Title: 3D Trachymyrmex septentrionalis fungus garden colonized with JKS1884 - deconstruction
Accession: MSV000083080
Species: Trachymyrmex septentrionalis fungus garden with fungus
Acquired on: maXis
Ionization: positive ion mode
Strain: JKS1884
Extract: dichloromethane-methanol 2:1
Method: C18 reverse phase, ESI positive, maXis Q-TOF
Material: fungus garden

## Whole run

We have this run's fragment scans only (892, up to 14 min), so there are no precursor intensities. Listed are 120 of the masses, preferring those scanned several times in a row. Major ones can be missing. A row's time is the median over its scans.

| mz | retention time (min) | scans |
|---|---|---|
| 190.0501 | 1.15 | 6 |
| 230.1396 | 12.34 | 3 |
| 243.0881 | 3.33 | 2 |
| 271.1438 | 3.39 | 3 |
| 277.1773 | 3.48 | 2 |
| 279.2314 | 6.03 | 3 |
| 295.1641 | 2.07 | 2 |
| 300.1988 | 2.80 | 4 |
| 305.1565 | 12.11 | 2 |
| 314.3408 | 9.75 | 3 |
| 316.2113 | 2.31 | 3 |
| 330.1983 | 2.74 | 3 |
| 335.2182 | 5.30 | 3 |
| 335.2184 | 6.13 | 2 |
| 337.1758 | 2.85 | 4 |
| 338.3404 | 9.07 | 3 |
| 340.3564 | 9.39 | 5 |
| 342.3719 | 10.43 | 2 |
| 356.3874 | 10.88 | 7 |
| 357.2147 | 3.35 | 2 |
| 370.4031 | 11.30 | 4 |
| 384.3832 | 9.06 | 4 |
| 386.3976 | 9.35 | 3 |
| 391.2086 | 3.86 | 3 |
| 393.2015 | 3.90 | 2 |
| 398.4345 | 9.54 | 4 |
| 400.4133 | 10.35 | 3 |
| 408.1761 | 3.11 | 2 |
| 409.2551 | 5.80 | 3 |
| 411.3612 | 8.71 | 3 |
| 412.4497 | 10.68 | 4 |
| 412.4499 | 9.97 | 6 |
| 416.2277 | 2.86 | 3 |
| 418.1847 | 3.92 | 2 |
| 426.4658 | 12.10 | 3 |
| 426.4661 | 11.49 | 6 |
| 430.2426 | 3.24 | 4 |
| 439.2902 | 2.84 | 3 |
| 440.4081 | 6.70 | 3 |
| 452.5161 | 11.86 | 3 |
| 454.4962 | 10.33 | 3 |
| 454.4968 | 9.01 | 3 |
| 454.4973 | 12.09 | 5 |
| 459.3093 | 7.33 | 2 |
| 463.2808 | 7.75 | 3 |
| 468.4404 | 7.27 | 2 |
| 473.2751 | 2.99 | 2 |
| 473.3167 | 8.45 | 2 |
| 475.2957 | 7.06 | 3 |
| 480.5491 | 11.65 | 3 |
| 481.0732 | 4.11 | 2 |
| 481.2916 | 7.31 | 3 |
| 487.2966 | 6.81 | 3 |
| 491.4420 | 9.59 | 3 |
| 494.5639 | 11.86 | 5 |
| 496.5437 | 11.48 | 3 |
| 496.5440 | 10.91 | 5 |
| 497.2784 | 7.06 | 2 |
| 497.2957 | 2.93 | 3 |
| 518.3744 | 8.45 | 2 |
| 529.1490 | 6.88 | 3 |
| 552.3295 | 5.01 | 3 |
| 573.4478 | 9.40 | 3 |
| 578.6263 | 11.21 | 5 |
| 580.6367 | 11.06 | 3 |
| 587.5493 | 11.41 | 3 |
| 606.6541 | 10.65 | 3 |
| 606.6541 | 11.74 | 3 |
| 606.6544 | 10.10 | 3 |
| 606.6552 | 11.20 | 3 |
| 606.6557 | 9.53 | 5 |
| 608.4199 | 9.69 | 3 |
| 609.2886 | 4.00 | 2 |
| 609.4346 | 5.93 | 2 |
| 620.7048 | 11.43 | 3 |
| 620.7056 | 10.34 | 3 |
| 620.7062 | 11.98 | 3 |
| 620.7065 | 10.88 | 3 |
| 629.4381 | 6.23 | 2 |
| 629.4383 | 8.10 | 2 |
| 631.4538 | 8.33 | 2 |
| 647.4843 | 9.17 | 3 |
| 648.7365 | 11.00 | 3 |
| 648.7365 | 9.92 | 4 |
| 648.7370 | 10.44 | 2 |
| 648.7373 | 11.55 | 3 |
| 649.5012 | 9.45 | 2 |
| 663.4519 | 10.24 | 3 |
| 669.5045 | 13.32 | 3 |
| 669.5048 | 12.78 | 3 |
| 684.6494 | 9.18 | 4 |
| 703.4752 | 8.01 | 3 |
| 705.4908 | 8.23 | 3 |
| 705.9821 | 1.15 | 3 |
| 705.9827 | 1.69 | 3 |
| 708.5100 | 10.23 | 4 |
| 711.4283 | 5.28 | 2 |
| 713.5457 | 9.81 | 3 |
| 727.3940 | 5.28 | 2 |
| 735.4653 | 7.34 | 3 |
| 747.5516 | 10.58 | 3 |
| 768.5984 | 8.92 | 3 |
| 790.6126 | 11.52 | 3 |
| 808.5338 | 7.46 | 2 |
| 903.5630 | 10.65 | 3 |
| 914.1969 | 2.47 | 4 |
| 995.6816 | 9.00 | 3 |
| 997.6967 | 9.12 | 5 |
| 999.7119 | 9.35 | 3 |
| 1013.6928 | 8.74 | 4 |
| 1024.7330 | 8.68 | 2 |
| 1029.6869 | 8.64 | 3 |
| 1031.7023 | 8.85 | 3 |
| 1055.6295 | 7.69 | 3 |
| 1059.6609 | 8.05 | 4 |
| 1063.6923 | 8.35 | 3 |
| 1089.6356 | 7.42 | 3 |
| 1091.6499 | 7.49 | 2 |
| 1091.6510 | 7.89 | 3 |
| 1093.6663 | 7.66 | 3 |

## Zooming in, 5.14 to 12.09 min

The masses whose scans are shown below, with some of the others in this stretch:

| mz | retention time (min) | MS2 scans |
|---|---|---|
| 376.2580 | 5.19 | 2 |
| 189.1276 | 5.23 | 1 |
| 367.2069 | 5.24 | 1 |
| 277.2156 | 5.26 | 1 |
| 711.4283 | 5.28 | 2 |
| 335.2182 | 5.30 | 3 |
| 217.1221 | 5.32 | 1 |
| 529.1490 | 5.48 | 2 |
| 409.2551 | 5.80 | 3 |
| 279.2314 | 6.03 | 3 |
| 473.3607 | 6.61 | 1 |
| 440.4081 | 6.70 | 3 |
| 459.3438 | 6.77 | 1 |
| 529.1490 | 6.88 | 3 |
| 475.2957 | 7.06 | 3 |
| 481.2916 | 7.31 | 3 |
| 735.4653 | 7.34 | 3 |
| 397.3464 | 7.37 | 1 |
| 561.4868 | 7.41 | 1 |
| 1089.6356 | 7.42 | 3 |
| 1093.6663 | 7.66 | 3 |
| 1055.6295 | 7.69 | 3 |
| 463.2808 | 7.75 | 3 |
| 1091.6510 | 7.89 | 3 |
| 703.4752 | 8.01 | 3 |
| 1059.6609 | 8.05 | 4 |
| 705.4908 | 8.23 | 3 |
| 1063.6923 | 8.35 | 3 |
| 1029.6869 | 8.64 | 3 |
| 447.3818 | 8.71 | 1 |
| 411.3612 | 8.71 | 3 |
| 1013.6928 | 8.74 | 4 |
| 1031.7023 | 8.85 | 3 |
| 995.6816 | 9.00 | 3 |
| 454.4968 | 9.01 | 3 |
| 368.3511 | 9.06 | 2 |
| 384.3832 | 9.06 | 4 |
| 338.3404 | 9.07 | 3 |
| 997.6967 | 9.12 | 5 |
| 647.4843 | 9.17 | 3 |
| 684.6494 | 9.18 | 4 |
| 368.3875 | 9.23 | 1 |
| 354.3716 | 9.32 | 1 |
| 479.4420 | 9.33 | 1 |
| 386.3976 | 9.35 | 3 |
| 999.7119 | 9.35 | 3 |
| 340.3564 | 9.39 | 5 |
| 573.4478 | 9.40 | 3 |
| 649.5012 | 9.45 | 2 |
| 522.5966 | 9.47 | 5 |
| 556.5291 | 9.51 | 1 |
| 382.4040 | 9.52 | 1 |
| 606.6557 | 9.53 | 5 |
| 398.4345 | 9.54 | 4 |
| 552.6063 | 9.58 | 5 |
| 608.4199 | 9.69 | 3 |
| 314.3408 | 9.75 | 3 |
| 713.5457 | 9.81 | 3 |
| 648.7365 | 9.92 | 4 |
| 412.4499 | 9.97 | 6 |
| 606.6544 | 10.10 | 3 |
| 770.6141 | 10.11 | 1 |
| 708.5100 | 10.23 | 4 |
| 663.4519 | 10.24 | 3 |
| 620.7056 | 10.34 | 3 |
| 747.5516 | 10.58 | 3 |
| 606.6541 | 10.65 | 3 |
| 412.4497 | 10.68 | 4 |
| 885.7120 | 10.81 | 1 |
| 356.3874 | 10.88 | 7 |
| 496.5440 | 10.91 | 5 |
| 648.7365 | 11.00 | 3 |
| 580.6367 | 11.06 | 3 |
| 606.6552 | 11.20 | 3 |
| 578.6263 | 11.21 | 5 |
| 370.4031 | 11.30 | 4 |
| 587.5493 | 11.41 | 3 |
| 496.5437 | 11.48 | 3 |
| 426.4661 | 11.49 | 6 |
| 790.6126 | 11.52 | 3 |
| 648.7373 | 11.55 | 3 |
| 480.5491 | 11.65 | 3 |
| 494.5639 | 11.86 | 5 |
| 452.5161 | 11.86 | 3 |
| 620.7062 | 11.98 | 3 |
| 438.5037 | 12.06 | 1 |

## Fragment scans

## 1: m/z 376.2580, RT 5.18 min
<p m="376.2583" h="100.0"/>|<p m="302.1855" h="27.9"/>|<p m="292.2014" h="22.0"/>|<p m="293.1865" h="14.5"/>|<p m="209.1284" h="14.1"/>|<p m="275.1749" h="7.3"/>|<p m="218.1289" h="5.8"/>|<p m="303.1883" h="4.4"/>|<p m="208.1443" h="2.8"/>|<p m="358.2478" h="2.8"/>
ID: Likely CC(C)(C)C(=O)Nc1cc(NC(=O)C(C)(C)C)cc(NC(=O)C(C)(C)C)c1 (C21H33N3O3, [M+H]+). Class: Benzene and substituted derivatives.
Ranked candidates for C21H33N3O3 [M+H]+:
- 0.71 CC(C)(C)C(=O)Nc1cc(NC(=O)C(C)(C)C)cc(NC(=O)C(C)(C)C)c1
- 0.29 other
Fragment ions:
- 376.2583 precursor
- 358.2478 C21H32N3O2+ loss of H2O
- 302.1855 C17H24N3O2+ loss of C4H10O
- 293.1865 C16H25N2O3+ loss of C5H9N
- 292.2014 C16H26N3O2+ from *Nc1cc(NC(=O)C(C)(C)C)cc(NC(=O)C(C)(C)C)c1
- 275.1749 C16H23N2O2+ from *c1cc(NC(=O)C(C)(C)C)cc(NC(=O)C(C)(C)C)c1
- 218.1289 C12H16N3O+
- 209.1284 C11H17N2O2+
- 208.1443 C11H18N3O+

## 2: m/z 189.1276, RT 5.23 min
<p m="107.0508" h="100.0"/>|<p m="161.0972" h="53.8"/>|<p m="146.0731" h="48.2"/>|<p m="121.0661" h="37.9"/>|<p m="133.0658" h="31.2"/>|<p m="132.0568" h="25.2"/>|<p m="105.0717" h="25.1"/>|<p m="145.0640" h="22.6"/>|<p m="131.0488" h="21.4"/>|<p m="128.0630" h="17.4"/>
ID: Best ion formula, uncertain: C13H17O+. The call may need more than this one scan.
Fragment ions:
- 161.0972 C11H13O+ loss of C2H4
- 146.0731 C10H10O+•
- 133.0658 C9H9O+ loss of C4H8
- 132.0568 C9H8O+•
- 131.0488 C9H7O+ loss of C4H10
- 128.0630 C10H8+•

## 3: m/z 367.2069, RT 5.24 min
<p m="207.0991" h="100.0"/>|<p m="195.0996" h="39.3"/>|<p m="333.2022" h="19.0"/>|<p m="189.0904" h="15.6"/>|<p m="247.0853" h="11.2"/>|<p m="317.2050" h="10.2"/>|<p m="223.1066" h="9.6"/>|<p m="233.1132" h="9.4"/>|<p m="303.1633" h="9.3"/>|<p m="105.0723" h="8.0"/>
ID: Best ion formula, uncertain: C18H32NaO6+. This scan alone may not settle the call.
Fragment ions:
- 207.0991 C10H16NaO3+
- 195.0996 C9H16NaO3+
- 189.0904 C12H13O2+

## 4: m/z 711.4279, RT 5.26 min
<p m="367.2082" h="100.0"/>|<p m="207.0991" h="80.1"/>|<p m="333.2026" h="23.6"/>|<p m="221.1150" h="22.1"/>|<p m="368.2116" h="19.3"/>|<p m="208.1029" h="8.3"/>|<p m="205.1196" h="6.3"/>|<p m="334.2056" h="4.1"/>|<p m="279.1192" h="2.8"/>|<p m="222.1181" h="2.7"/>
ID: Best ion formula, uncertain: C36H64NaO12+.
Fragment ions:
- 333.2026 C18H30NaO4+
- 221.1150 C11H18NaO3+
- 207.0991 C10H16NaO3+
- 205.1196 C11H18NaO2+

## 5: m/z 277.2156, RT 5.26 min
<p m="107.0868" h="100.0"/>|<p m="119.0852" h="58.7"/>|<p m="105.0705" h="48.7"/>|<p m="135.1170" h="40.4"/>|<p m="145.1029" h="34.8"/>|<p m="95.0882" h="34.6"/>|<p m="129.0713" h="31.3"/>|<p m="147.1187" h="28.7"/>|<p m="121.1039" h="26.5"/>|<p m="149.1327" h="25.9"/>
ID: Composition C18H29O2+; not identified further.

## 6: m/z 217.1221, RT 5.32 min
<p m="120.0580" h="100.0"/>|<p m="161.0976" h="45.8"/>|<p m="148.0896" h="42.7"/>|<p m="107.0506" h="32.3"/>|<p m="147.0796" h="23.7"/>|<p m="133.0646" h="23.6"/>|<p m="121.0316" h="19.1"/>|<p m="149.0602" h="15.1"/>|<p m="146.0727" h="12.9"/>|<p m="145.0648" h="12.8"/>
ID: Composition C14H17O2+; not identified further.
Fragment ions:
- 149.0602 C9H9O2+ loss of C5H8
- 146.0727 C10H10O+•
- 145.0648 C10H9O+ loss of C4H8O
- 133.0646 C9H9O+ loss of C5H8O
- 120.0580 C8H8O+•

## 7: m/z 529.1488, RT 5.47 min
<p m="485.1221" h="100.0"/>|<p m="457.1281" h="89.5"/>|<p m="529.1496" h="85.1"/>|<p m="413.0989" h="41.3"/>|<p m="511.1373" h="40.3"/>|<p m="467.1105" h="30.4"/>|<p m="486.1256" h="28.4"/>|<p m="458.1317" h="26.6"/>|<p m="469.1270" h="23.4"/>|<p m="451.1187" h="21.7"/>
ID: Likely formula C30H24O9 ([M+H]+, ion C30H25O9+).
Ranked candidates:
- 0.26 Chrysoaphin-sl-1, CC1OC(C)C2OC3=CC(=O)c4c(O)c5c6c7c8c9c(c(O)c1c2c9c3c47)C(=O)CC8(O)OC6C(C)OC5C as [M+H]+
- 0.12 xanthoaphin, CC1OC(C)C2OC3(O)CC(=O)c4c(O)c5c6c7c8c9c(c(O)c1c2c9c3c47)C(=O)CC8(O)OC6C(C)OC5C as [M+H-H2O]+
- 0.62 other
Fragment ions:
- 529.1496 precursor
- 511.1373 C30H23O8+ loss of H2O
- 485.1221 C28H21O8+ loss of C2H4O
- 469.1270 C28H21O7+ loss of C2H4O2
- 457.1281 C27H21O7+ loss of C3H4O2
- 451.1187 C28H19O6+ loss of C2H6O3

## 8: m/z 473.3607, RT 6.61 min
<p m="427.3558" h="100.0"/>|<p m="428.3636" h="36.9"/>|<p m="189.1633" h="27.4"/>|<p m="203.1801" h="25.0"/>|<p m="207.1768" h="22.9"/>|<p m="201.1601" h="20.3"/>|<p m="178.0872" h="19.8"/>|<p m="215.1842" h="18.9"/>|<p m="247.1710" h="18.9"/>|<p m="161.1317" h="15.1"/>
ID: Likely formula C30H48O4 ([M+H]+, ion C30H49O4+). Class: Prenol lipids.
Ranked candidates for C30H48O4 [M+H]+:
- 0.15 Hederagenin, CC1(C)CCC2(C(=O)O)CCC3(C)C(=CCC4C5(C)CCC(O)C(C)(CO)C5CCC43C)C2C1
- 0.10 Maslinic acid, CC1(C)CCC2(C(=O)O)CCC3(C)C(=CCC4C5(C)CC(O)C(O)C(C)(C)C5CCC43C)C2C1
- 0.04 24-hydroxyursolic acid, CC1CCC2(C(=O)O)CCC3(C)C(=CCC4C5(C)CCC(O)C(C)(CO)C5CCC43C)C2C1C
- 0.04 CC1(C(=O)O)C=C2C3CCC4C5(CO)CCC(O)C(C)(C)C5CCC4(C)C3(C)CCC2(C)CC1
- 0.03 Corosolic acid, CC1CCC2(C(=O)O)CCC3(C)C(=CCC4C5(C)CC(O)C(O)C(C)(C)C5CCC43C)C2C1C
- 0.64 other
Fragment ions:
- 428.3636 C29H48O2+•
- 427.3558 C29H47O2+ loss of CH2O2
- 247.1710 C16H23O2+
- 203.1801 C15H23+
- 189.1633 C14H21+

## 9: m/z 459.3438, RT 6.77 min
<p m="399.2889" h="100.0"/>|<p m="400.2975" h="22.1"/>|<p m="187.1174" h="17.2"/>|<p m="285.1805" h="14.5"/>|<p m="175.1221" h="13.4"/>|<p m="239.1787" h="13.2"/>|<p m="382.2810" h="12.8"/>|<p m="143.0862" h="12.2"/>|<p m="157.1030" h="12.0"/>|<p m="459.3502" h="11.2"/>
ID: By mass alone: 143.0862 C11H11+. Formula: undetermined. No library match.

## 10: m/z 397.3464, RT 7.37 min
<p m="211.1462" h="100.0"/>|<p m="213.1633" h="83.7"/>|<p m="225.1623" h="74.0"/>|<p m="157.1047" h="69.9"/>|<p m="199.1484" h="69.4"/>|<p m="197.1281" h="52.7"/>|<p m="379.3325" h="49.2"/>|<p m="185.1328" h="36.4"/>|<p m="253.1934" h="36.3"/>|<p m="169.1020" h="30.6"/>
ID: Best ion formula, uncertain: C28H45O+. This ion alone may not settle the call.

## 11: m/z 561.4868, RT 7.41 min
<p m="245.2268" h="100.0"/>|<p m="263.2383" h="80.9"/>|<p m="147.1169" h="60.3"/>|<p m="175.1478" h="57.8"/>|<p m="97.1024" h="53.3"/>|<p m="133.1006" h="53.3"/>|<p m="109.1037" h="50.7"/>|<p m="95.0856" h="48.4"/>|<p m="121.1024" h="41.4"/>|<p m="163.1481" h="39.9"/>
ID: Composition C36H65O4+; not identified further. Class: Fatty Acyls.
Fragment ions:
- 263.2383 C18H31O+
- 245.2268 C18H29+
- 175.1478 C13H19+
- 163.1481 C12H19+
- 147.1169 C11H15+
- 133.1006 C10H13+
- 121.1024 C9H13+
- 95.0856 C7H11+

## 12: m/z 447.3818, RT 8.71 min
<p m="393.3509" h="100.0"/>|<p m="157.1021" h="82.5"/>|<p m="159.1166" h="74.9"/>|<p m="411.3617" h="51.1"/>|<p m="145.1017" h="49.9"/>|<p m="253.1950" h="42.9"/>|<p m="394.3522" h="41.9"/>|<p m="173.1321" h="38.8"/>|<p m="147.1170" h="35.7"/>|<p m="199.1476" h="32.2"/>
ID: Likely formula C29H50O3 ([M+H]+, ion C29H51O3+).
Fragment ions:
- 411.3617 C29H47O+ loss of 2 H2O
- 393.3509 C29H45+ loss of 3 H2O
- 199.1476 C15H19+
- 173.1321 C13H17+
- 159.1166 C12H15+
- 157.1021 C12H13+
- 147.1170 C11H15+
- 145.1017 C11H13+

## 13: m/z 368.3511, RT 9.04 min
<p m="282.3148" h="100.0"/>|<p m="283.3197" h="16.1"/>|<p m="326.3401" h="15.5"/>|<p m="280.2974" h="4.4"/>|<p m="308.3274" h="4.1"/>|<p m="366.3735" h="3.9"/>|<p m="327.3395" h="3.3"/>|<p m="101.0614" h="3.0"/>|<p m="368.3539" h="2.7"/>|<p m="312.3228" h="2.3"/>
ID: Best ion formula, uncertain: C23H46NO2+. This scan alone may not settle the call.
Fragment ions:
- 368.3539 precursor
- 282.3148 C19H40N+ loss of C4H6O2

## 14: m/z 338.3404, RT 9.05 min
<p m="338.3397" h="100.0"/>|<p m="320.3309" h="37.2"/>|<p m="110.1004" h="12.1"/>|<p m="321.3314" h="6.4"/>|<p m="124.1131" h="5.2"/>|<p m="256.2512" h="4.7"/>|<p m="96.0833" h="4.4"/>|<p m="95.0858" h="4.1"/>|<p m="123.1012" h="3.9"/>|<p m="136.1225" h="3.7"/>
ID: Losses from the precursor: H2O to 320.3309. By mass alone: 124.1131 C8H14N+, 95.0858 C7H11+. Formula: undetermined. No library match.

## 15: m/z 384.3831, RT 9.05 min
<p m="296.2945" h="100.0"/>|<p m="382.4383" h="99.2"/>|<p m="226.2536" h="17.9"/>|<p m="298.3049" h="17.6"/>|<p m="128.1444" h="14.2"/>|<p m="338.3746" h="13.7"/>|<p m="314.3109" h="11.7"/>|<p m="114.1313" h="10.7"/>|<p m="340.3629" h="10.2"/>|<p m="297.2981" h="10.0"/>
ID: Composition C24H50NO2+; not identified further.

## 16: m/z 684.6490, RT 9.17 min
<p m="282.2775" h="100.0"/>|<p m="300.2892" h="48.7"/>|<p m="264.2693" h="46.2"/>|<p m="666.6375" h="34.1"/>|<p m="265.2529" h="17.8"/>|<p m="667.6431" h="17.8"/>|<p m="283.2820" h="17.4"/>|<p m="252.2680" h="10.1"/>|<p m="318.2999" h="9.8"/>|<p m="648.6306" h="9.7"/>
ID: Composition C42H86NO5+; not identified further.
Fragment ions:
- 666.6375 C42H84NO4+ loss of H2O
- 648.6306 C42H82NO3+ loss of 2 H2O
- 318.2999 C18H40NO3+
- 300.2892 C18H38NO2+
- 265.2529 C18H33O+
- 264.2693 C18H34N+
- 252.2680 C17H34N+

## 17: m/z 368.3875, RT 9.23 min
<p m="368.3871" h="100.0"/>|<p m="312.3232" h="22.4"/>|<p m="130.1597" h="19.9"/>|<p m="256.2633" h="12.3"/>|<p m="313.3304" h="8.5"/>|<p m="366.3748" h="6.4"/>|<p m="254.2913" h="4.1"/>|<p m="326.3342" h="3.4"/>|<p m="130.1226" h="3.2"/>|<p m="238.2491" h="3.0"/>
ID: Best ion formula, uncertain: C24H50NO+. This scan alone may not settle the call.

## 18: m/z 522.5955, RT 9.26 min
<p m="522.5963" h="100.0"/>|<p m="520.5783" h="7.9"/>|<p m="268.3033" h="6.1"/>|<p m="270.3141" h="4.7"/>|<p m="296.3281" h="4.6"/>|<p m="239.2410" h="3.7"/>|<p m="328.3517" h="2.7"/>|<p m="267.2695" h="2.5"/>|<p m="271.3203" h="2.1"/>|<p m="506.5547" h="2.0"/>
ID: Best ion formula, uncertain: C36H76N+.

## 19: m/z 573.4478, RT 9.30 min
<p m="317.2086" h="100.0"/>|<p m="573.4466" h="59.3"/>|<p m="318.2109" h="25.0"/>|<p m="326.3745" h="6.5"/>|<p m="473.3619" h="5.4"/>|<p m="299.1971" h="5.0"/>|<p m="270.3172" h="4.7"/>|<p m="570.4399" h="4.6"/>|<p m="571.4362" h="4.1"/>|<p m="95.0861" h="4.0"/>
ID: Best ion formula, uncertain: C34H62NaO5+.
Ranked candidates for C34H62O5 [M+Na]+:
- 0.05 CCCCCCCCCCCCCCCC(=O)OC1C=CC(=O)OC(CCCCC)CCCCCC(O)CC1 (in silico)
- 0.04 CCCCCCCCCCCCCCCC(=O)OC1C=CC(=O)OC(C)CCCCCCCCCCCC1O (in silico)
- 0.03 CCCCCC=CC1OC1C(CCCCCCCC(=O)O)OC(=O)CCCCCCCCCCCCCCC (in silico)
- 0.88 other
Fragment ions:
- 573.4466 precursor
- 473.3619 C28H50NaO4+
- 317.2086 C18H30NaO3+
- 299.1971 C18H28NaO2+

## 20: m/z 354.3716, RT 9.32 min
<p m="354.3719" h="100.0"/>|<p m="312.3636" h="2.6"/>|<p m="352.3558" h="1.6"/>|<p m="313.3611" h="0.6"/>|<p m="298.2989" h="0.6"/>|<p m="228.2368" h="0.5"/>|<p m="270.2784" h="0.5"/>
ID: Best ion formula, uncertain: C23H48NO+.

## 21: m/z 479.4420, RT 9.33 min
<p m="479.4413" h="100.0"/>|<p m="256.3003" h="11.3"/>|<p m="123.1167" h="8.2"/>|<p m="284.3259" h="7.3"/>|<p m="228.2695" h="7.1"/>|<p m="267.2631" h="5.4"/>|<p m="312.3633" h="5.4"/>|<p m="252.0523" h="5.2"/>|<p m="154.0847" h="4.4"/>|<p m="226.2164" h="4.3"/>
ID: Composition C29H60NaO3+; not identified further. This ion alone may not settle the call.

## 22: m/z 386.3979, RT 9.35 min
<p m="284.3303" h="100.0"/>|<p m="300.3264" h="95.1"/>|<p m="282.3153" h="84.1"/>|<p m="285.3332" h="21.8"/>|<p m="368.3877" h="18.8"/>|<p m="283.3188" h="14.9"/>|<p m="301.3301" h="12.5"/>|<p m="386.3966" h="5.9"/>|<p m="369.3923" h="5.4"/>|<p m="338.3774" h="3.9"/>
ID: Likely formula C24H51NO2 ([M+H]+, ion C24H52NO2+).
Fragment ions:
- 386.3966 precursor
- 368.3877 C24H50NO+ loss of H2O
- 300.3264 C19H42NO+ loss of C5H10O
- 284.3303 C19H42N+
- 282.3153 C19H40N+

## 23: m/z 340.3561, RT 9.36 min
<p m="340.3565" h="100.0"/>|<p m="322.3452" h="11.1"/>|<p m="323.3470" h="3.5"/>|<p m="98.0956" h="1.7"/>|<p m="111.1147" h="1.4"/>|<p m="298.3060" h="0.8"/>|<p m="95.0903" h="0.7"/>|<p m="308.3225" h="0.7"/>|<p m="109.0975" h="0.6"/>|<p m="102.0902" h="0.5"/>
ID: Composition C22H46NO+; not identified further. This scan alone may not settle the call.

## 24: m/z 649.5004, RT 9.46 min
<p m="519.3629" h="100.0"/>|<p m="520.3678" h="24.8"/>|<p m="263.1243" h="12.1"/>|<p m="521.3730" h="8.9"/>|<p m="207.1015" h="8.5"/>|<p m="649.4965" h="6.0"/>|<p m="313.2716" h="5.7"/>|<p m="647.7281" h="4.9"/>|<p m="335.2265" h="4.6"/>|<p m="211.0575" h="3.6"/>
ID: Best ion formula, uncertain: C37H70NaO7+. This scan alone may not settle the call.

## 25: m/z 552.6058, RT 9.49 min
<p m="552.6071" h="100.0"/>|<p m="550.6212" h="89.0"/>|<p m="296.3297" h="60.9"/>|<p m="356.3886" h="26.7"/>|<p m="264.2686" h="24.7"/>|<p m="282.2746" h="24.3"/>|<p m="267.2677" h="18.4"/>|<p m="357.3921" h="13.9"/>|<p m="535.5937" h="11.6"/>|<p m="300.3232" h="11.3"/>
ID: Best ion formula, uncertain: C37H78NO+.

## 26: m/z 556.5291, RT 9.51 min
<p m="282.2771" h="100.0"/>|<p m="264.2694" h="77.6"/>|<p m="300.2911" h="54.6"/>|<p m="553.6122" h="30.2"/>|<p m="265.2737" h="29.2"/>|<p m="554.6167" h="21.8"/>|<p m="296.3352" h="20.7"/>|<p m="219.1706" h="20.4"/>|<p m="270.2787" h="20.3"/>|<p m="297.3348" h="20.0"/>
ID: Composition C34H70NO4+; not identified further.

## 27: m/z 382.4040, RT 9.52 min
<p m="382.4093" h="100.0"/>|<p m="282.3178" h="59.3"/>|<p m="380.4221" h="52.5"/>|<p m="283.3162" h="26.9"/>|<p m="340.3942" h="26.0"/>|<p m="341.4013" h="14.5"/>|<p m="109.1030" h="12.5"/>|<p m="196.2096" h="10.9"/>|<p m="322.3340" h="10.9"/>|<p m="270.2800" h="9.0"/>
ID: Best ion formula, uncertain: C25H52NO+. This scan alone may not settle the call.

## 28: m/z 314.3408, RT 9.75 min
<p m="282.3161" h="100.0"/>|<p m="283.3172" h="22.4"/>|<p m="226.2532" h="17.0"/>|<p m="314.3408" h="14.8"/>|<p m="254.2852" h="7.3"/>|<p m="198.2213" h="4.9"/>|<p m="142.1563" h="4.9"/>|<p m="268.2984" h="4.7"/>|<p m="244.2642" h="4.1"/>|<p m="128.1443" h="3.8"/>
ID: Likely formula C20H43NO ([M+H]+, ion C20H44NO+).
Fragment ions:
- 314.3408 precursor
- 282.3161 C19H40N+ loss of CH4O
- 254.2852 C17H36N+ loss of C3H8O
- 244.2642 C15H34NO+ loss of C5H10
- 226.2532 C15H32N+ loss of C5H12O
- 198.2213 C13H28N+

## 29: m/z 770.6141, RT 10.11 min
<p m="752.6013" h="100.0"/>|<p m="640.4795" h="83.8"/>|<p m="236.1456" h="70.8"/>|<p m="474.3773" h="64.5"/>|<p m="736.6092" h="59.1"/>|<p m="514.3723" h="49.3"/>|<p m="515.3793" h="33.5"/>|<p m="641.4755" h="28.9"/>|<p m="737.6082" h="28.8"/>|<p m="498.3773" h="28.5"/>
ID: Formula: undetermined. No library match.

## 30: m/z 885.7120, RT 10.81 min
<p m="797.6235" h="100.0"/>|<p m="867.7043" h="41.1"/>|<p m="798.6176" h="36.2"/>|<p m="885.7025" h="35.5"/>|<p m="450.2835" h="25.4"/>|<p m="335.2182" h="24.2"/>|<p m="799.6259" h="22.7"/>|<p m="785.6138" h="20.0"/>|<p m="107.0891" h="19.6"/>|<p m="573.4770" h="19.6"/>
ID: Losses from the precursor: H2O to 867.7043. Formula: undetermined. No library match.

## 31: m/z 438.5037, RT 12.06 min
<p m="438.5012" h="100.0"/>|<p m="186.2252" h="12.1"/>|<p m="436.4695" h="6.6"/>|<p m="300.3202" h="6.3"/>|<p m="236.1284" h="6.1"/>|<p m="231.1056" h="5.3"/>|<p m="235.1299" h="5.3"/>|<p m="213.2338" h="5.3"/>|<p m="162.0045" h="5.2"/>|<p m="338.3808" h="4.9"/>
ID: Best ion formula, uncertain: C30H64N+. This scan alone may not settle the call.

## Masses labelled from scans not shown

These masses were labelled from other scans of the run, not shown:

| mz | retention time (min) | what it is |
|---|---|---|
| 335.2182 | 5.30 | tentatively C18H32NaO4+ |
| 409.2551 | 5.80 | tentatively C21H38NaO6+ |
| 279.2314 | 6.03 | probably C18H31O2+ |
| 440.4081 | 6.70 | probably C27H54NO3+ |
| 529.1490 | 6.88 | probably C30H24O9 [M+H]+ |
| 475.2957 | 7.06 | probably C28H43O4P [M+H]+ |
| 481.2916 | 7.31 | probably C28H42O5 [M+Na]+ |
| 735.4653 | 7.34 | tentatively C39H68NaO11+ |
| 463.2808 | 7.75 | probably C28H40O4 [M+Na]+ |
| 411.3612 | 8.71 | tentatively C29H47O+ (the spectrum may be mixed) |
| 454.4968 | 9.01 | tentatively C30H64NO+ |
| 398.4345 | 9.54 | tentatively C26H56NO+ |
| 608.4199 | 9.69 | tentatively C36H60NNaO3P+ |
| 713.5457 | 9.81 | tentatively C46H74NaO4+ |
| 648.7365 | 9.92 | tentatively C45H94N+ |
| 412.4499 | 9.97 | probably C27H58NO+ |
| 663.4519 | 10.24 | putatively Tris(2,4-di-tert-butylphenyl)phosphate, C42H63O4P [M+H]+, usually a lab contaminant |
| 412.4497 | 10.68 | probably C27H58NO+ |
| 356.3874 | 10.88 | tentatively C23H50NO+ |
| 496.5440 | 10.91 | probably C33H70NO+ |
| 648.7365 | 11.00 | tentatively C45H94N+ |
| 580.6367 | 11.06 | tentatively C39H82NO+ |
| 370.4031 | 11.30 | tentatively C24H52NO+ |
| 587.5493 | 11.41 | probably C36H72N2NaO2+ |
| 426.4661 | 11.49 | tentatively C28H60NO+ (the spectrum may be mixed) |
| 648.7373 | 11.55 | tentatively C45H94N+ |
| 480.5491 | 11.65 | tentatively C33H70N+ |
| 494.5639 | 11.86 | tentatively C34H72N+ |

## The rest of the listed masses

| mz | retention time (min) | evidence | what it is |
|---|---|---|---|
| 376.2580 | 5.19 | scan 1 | likely CC(C)(C)C(=O)Nc1cc(NC(=O)C(C)(C)C)cc(NC(=O)C(C)(C)C)c1, C21H33N3O3 [M+H]+, usually a lab contaminant |
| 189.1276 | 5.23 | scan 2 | tentatively C13H17O+ |
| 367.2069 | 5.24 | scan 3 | tentatively C18H32NaO6+ |
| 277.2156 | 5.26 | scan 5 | probably C18H29O2+ |
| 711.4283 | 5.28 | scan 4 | tentatively C36H64NaO12+ |
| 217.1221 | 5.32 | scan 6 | C14H17O2+ |
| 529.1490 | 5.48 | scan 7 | probably C30H24O9 [M+H]+ |
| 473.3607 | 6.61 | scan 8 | probably C30H48O4 [M+H]+ |
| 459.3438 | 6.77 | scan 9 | unknown |
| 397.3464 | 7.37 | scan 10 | tentatively C28H45O+ |
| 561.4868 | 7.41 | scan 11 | C36H65O4+ |
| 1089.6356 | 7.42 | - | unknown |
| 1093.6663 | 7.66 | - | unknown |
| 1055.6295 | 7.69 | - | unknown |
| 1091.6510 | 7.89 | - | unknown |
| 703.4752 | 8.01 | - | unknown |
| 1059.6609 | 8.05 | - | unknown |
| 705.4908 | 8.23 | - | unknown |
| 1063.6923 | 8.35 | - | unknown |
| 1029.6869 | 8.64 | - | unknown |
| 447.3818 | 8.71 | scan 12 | probably C29H50O3 [M+H]+ |
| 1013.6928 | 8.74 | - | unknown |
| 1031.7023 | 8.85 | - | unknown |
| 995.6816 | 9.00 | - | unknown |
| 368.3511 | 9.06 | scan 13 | tentatively C23H46NO2+ |
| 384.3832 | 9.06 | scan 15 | probably C24H50NO2+ |
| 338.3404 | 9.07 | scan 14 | unknown |
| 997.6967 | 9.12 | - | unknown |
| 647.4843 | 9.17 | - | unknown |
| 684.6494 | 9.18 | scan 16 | C42H86NO5+ |
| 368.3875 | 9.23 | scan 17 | tentatively C24H50NO+ |
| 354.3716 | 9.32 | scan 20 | tentatively C23H48NO+ |
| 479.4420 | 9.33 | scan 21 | probably C29H60NaO3+ |
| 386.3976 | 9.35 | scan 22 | probably C24H51NO2 [M+H]+ |
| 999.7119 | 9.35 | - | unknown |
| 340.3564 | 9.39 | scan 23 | probably C22H46NO+ |
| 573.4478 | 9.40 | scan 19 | tentatively C34H62NaO5+ |
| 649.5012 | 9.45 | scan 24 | tentatively C37H70NaO7+ |
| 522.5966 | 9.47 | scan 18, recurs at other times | tentatively C36H76N+ (perhaps background, or a peak's tail) |
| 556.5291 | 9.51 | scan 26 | probably C34H70NO4+ |
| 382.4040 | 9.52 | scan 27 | tentatively C25H52NO+ |
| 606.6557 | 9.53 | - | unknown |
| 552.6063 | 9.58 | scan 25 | tentatively C37H78NO+ |
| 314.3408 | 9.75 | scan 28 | probably C20H43NO [M+H]+ |
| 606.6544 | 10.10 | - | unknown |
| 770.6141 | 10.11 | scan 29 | unknown |
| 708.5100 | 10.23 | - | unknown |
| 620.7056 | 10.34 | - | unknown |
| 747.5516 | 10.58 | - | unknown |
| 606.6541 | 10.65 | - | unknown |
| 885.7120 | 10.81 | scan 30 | unknown |
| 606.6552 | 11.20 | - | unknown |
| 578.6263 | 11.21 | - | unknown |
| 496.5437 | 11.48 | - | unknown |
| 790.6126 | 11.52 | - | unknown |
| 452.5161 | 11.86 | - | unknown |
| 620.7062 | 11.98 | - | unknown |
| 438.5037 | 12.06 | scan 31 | tentatively C30H64N+ |